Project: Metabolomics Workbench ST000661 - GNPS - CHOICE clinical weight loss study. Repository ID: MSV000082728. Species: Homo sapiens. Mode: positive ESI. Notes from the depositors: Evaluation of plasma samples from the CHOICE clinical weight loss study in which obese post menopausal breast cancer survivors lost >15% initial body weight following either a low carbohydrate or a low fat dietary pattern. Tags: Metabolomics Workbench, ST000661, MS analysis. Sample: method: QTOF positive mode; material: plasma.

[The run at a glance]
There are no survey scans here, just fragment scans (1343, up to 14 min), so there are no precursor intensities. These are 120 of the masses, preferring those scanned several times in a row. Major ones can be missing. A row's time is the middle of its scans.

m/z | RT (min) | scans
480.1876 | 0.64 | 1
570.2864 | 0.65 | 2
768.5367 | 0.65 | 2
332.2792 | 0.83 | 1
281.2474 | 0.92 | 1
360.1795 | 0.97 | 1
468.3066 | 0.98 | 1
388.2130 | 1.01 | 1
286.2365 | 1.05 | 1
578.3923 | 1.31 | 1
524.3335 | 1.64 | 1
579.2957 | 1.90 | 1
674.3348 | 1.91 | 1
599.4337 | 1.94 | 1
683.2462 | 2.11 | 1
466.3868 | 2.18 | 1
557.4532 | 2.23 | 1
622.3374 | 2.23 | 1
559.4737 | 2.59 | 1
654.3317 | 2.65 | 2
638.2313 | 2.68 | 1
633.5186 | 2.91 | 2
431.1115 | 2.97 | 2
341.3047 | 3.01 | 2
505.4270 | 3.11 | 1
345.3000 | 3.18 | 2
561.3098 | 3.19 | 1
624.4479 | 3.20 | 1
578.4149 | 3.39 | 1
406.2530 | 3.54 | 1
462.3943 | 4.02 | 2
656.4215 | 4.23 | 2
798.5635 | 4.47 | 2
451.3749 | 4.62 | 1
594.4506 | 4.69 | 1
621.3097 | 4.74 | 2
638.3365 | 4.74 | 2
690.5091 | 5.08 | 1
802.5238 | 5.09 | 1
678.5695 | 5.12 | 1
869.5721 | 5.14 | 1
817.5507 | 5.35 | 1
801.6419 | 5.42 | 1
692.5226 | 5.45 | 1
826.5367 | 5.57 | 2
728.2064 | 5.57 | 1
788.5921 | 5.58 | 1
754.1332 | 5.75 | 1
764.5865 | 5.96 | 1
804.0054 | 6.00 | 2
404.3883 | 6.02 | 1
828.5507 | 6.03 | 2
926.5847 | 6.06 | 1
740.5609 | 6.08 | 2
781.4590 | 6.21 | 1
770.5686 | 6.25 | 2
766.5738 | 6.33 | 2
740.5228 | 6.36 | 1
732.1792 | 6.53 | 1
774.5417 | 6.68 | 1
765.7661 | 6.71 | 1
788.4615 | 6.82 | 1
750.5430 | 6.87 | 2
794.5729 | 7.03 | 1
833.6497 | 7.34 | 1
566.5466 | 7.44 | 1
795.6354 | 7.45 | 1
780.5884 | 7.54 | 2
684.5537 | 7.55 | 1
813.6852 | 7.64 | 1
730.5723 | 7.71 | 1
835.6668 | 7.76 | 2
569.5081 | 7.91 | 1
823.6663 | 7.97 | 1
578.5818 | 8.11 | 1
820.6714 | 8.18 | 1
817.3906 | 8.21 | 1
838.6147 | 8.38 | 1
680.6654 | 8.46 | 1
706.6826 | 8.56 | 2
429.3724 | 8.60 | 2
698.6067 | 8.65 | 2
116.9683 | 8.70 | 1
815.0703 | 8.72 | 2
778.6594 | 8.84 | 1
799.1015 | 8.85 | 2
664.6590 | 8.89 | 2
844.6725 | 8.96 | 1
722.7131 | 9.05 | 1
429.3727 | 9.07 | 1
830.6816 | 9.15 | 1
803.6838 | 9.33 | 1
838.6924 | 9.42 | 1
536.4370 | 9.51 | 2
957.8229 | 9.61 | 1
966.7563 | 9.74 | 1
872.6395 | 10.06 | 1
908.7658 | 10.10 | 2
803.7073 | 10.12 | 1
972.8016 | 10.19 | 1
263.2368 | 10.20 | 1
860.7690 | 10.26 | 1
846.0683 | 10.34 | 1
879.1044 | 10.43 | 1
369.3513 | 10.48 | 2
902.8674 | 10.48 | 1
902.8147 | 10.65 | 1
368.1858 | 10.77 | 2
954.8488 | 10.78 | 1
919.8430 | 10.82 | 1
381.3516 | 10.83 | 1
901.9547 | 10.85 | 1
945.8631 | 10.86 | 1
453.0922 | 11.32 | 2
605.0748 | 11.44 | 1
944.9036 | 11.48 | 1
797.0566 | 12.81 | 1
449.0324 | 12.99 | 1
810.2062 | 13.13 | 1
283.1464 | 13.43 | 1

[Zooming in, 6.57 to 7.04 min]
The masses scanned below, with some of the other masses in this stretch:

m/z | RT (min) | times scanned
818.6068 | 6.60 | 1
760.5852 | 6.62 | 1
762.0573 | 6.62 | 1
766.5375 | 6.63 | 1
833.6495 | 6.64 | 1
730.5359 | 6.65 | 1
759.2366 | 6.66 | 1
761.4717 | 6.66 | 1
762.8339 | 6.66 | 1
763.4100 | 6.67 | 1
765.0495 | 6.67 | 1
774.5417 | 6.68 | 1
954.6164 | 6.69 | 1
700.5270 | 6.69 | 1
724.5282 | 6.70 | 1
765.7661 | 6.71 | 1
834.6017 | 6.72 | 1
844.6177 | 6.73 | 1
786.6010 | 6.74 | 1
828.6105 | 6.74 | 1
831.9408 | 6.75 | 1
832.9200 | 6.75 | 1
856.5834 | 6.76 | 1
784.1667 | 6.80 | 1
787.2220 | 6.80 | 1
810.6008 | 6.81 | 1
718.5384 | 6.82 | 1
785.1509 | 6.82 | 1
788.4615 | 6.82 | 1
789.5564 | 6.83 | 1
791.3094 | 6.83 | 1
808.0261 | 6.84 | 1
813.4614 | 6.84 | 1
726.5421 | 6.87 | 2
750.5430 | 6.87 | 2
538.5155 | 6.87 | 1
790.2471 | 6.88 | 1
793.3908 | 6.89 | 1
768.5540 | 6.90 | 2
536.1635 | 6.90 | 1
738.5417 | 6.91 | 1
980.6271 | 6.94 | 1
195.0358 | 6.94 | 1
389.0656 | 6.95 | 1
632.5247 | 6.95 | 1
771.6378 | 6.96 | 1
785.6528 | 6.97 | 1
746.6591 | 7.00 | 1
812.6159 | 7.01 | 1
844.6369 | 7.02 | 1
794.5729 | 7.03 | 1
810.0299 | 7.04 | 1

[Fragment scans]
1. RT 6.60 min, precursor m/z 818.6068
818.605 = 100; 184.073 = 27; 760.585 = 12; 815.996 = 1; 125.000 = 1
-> Ion C48H85NO7P+, likely [M+H]+ of C48H84NO7P; structure open. Likely class: Glycerophospholipids.
Peak formulas, by exact mass:
  818.605 C48H85NO7P+ precursor
  184.073 C5H15NO4P+

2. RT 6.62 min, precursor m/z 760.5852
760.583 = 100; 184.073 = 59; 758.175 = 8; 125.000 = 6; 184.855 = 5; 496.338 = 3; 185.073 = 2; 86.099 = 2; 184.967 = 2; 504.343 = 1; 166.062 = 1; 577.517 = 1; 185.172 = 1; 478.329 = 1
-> PC 34:1, C42H82NO8P, [M+H]+; phosphatidylcholine by its class-specific fragments.
Peak formulas, by exact mass:
  760.583 C42H83NO8P+ precursor
  496.338 C24H51NO7P+
  184.073 C5H15NO4P+
  125.000 C2H6O4P+

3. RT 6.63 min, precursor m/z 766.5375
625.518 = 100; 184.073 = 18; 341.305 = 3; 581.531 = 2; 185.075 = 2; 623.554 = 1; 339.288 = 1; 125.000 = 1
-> Composition C43H77NO8P+; not identified further.

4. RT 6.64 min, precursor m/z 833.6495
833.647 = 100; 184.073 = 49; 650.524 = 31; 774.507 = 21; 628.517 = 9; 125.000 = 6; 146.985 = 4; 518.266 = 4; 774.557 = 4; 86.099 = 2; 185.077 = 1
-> Tentatively the lipid SM 44:6;O2 (C49H89N2O6P, [M+H]+).

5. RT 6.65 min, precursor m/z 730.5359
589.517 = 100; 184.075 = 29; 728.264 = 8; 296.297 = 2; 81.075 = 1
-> Composition C40H77NO8P+; not identified further. Likely class: Glycerophospholipids. A better scan would help confirm this.
Peak formulas, by exact mass:
  589.517 C38H69O4+

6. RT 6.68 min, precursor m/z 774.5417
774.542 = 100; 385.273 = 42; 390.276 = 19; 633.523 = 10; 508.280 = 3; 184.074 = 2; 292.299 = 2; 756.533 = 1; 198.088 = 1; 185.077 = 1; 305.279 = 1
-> Ion C45H77NO7P+, likely [M+H]+ of C45H76NO7P; structure open. Likely class: Glycerophospholipids.
Peak formulas, by exact mass:
  774.542 C45H77NO7P+ precursor
  508.280 C27H43NO6P+
  390.276 C20H41NO4P+
  292.299 C20H38N+
  184.074 C5H15NO4P+

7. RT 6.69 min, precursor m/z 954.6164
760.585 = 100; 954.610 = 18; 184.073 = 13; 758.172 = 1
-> Tentative composition C53H90NNaO10P+. This ion alone may not settle the call.

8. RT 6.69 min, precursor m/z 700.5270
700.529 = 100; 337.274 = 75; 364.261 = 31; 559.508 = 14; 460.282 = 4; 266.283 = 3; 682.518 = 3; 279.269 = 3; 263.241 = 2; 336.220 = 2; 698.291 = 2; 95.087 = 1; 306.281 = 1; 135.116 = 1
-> Tentatively the lipid PE O-34:3 (C39H74NO7P, [M+H]+).
Peak formulas, by exact mass:
  700.529 C39H75NO7P+ precursor
  682.518 C39H73NO6P+ (loss of H2O)
  559.508 C37H67O3+
  460.282 C23H43NO6P+
  364.261 C18H39NO4P+
  337.274 C21H37O3+
  266.283 C18H36N+

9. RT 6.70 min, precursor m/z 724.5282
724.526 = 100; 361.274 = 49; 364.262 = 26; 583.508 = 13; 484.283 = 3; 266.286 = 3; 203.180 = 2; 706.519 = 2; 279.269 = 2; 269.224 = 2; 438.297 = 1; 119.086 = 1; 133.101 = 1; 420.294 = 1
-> Tentatively the lipid PE O-36:5 (C41H74NO7P, [M+H]+).
Peak formulas, by exact mass:
  724.526 C41H75NO7P+ precursor
  706.519 C41H73NO6P+ (loss of H2O)
  583.508 C39H67O3+
  484.283 C25H43NO6P+
  364.262 C18H39NO4P+
  361.274 C23H37O3+
  279.269 C19H35O+
  266.286 C18H36N+
  203.180 C15H23+

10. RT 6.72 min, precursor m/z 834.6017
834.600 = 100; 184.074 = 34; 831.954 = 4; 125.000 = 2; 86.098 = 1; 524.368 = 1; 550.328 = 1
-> phosphatidylcholine; PC 40:6; C48H84NO8P; [M+H]+.
Peak formulas, by exact mass:
  834.600 C48H85NO8P+ precursor
  184.074 C5H15NO4P+
  125.000 C2H6O4P+

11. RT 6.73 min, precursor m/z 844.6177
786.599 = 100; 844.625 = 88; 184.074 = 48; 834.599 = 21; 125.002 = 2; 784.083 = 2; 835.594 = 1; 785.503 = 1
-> Tentative composition C48H88NNaO7P+. A better scan would help confirm this.

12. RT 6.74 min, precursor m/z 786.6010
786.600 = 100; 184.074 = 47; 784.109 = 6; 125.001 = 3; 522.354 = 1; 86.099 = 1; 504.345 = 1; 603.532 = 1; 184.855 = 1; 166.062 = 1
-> Level 3: PC 36:2 | C44H84NO8P | [M+H]+.
Peak formulas, by exact mass:
  786.600 C44H85NO8P+ precursor
  184.074 C5H15NO4P+
  125.001 C2H6O4P+

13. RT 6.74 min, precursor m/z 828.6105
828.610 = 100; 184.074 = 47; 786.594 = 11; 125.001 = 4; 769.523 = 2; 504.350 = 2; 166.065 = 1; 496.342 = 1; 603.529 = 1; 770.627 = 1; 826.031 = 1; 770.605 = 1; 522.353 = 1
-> Ion C46H87NO9P+, likely [M+H]+ of C46H86NO9P; structure open.
Peak formulas, by exact mass:
  828.610 C46H87NO9P+ precursor
  184.074 C5H15NO4P+
  125.001 C2H6O4P+

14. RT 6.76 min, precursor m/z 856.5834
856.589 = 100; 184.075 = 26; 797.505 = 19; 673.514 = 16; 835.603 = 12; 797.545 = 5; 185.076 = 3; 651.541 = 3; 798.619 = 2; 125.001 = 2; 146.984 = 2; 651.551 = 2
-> Comes out with scan 10, and the two masses fit one molecule, C48H84NO8P, as [M+H]+ there and [M+Na]+ here. The ion is then C48H84NNaO8P+.

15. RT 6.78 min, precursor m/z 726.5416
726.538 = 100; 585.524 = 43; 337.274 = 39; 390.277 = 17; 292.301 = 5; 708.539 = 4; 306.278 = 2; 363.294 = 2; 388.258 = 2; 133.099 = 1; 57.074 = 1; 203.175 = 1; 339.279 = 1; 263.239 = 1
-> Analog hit: PE O-34:3 | [M+H]+ | delta +26.0157 | +C2H2. Likely C41H76NO7P, observed as [M+H]+. The formula is firmer than the structure.
Peak formulas, by exact mass:
  726.538 C41H77NO7P+ precursor
  585.524 C39H69O3+
  337.274 C21H37O3+
  306.278 C20H36NO+
  292.301 C20H38N+
  263.239 C18H31O+

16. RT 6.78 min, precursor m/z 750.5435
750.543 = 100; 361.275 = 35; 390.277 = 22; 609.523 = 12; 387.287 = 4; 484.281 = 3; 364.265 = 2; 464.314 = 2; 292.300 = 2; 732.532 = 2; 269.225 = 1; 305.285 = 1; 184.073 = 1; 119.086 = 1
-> Ion C43H77NO7P+, likely [M+H]+ of C43H76NO7P; structure open. Likely class: Glycerophospholipids.
Peak formulas, by exact mass:
  750.543 C43H77NO7P+ precursor
  732.532 C43H75NO6P+ (loss of H2O)
  484.281 C25H43NO6P+
  464.314 C23H47NO6P+
  364.265 C25H34NO+
  361.275 C23H37O3+
  292.300 C20H38N+

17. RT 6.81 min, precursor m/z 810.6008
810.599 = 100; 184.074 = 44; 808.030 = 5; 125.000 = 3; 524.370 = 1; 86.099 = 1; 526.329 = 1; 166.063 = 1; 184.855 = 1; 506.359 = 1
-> Fragments are those of a phosphatidylcholine. Mass fits PC 38:4, C46H84NO8P, as [M+H]+.
Peak formulas, by exact mass:
  810.599 C46H85NO8P+ precursor
  184.074 C5H15NO4P+
  125.000 C2H6O4P+

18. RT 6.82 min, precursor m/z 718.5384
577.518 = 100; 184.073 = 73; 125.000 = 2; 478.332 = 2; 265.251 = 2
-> Tentative composition C39H77NO8P+. Likely class: Glycerophospholipids.
Peak formulas, by exact mass:
  577.518 C37H69O4+
  184.073 C5H15NO4P+

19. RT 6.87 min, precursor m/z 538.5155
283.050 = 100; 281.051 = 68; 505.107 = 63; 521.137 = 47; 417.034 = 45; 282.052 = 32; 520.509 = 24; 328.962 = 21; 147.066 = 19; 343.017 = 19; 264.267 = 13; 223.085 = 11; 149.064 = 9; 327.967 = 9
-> Composition C34H68NO3+; not identified further. Some main peaks are unassigned, so the spectrum may be mixed.

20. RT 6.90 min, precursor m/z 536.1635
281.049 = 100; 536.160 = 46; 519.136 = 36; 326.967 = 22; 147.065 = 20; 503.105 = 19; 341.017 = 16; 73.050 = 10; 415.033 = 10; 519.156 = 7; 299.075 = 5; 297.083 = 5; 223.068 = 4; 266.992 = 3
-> Likely siloxane background ion.

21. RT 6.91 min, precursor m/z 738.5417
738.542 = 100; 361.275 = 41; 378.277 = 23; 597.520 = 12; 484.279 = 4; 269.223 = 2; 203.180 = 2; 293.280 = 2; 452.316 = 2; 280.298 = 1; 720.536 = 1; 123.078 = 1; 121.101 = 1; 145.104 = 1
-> Ion C42H77NO7P+, likely [M+H]+ of C42H76NO7P; structure open. Likely class: Glycerophospholipids.
Peak formulas, by exact mass:
  738.542 C42H77NO7P+ precursor
  452.316 C22H47NO6P+
  361.275 C23H37O3+
  203.180 C15H23+

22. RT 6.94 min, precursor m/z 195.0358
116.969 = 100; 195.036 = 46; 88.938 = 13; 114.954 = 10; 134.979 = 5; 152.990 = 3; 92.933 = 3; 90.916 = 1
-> Likely inorganic or metal-containing ion.

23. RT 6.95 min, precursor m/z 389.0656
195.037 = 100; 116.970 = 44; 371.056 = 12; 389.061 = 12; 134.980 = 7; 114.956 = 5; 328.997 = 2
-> The ion at 195.037 would be the monomer if this is a proton-bound dimer. Neutral losses: H2O to 371.056. Formula candidates: C19H13F3N2O2P+ 0.50. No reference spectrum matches.

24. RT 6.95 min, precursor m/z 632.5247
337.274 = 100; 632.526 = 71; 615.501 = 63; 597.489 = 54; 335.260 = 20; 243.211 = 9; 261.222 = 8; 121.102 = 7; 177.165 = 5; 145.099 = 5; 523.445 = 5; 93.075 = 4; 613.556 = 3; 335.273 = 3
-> Level 3: DG 18:2_18:3 | C39H66O5 | [M+NH4]+. Double-bond positions are not determined.
Peak formulas, by exact mass:
  632.526 C39H70NO5+ precursor
  615.501 C39H67O5+ (loss of NH3)
  597.489 C39H65O4+ (loss of H2O + NH3)
  337.274 C21H37O3+
  335.260 C21H35O3+
  261.222 C18H29O+
  243.211 C18H27+
  177.165 C13H21+
  121.102 C9H13+

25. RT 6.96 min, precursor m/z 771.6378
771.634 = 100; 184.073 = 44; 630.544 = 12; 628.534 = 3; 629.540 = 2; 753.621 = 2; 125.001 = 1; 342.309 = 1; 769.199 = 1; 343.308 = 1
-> SM 39:2;O2, C44H87N2O6P, [M+H]+; sphingomyelin by its class-specific fragments.
Peak formulas, by exact mass:
  771.634 C44H88N2O6P+ precursor
  184.073 C5H15NO4P+

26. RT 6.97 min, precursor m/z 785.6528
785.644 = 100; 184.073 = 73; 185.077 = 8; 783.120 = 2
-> Ion C45H90N2O6P+, likely [M+H]+ of C45H89N2O6P; structure open. Likely class: Sphingolipids.
Peak formulas, by exact mass:
  184.073 C5H15NO4P+

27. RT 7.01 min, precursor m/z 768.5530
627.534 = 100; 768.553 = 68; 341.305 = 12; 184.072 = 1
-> Composition C43H79NO8P+; not identified further.
Peak formulas, by exact mass:
  768.553 C43H79NO8P+ precursor
  627.534 C41H71O4+
  341.305 C21H41O3+

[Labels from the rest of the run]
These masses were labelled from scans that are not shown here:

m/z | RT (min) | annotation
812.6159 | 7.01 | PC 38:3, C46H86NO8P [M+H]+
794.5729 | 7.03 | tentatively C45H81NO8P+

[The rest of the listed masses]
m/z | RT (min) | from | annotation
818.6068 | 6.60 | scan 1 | probably C48H84NO7P [M+H]+
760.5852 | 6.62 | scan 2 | PC 34:1, C42H82NO8P [M+H]+
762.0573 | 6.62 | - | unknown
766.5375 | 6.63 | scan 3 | probably C43H77NO8P+
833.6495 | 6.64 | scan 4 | tentatively SM 44:6;O2, C49H89N2O6P [M+H]+
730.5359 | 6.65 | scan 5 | probably C40H77NO8P+
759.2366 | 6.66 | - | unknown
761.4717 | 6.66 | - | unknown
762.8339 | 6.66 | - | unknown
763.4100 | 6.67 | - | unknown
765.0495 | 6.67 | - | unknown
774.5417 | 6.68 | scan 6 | probably C45H76NO7P [M+H]+
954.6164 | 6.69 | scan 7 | tentatively C53H90NNaO10P+
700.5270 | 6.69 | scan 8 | tentatively PE O-34:3, C39H74NO7P [M+H]+
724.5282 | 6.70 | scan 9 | tentatively PE O-36:5, C41H74NO7P [M+H]+
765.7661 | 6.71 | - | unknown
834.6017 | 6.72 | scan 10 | PC 40:6, C48H84NO8P [M+H]+
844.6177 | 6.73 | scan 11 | tentatively C48H88NNaO7P+
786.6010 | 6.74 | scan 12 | PC 36:2, C44H84NO8P [M+H]+
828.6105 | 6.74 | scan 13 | probably C46H86NO9P [M+H]+
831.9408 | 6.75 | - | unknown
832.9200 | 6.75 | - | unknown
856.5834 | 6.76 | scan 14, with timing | probably [M+Na]+ of the molecule that gives 834.6017 (PC 40:6)
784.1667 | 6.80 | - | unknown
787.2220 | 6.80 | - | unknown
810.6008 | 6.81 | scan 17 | PC 38:4, C46H84NO8P [M+H]+
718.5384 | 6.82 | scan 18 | tentatively C39H77NO8P+
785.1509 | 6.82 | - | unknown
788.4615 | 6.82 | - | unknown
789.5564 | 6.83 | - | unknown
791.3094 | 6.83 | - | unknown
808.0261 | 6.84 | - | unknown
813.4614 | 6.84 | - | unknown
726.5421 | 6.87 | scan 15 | probably C41H76NO7P [M+H]+
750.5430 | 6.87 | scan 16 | probably C43H76NO7P [M+H]+
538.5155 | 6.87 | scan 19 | probably C34H68NO3+ (the spectrum may be mixed)
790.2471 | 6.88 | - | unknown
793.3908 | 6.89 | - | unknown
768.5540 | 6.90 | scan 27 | C43H79NO8P+
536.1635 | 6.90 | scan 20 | probably a siloxane background ion
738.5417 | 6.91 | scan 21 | probably C42H76NO7P [M+H]+
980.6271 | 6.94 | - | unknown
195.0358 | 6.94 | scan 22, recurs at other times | probably an inorganic or metal-containing ion (perhaps background, or a peak's tail)
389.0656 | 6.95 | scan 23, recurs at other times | unknown (perhaps background, or a peak's tail)
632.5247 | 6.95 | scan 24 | DG 18:2_18:3, C39H66O5 [M+NH4]+
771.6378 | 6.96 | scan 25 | SM 39:2;O2, C44H87N2O6P [M+H]+
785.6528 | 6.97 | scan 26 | probably C45H89N2O6P [M+H]+
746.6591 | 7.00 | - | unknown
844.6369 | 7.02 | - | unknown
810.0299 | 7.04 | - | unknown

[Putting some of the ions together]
- At 6.72 min, 2 masses probably come from one molecule, PC 40:6 (C48H84NO8P): 834.6017 [M+H]+ and 856.5834 [M+Na]+.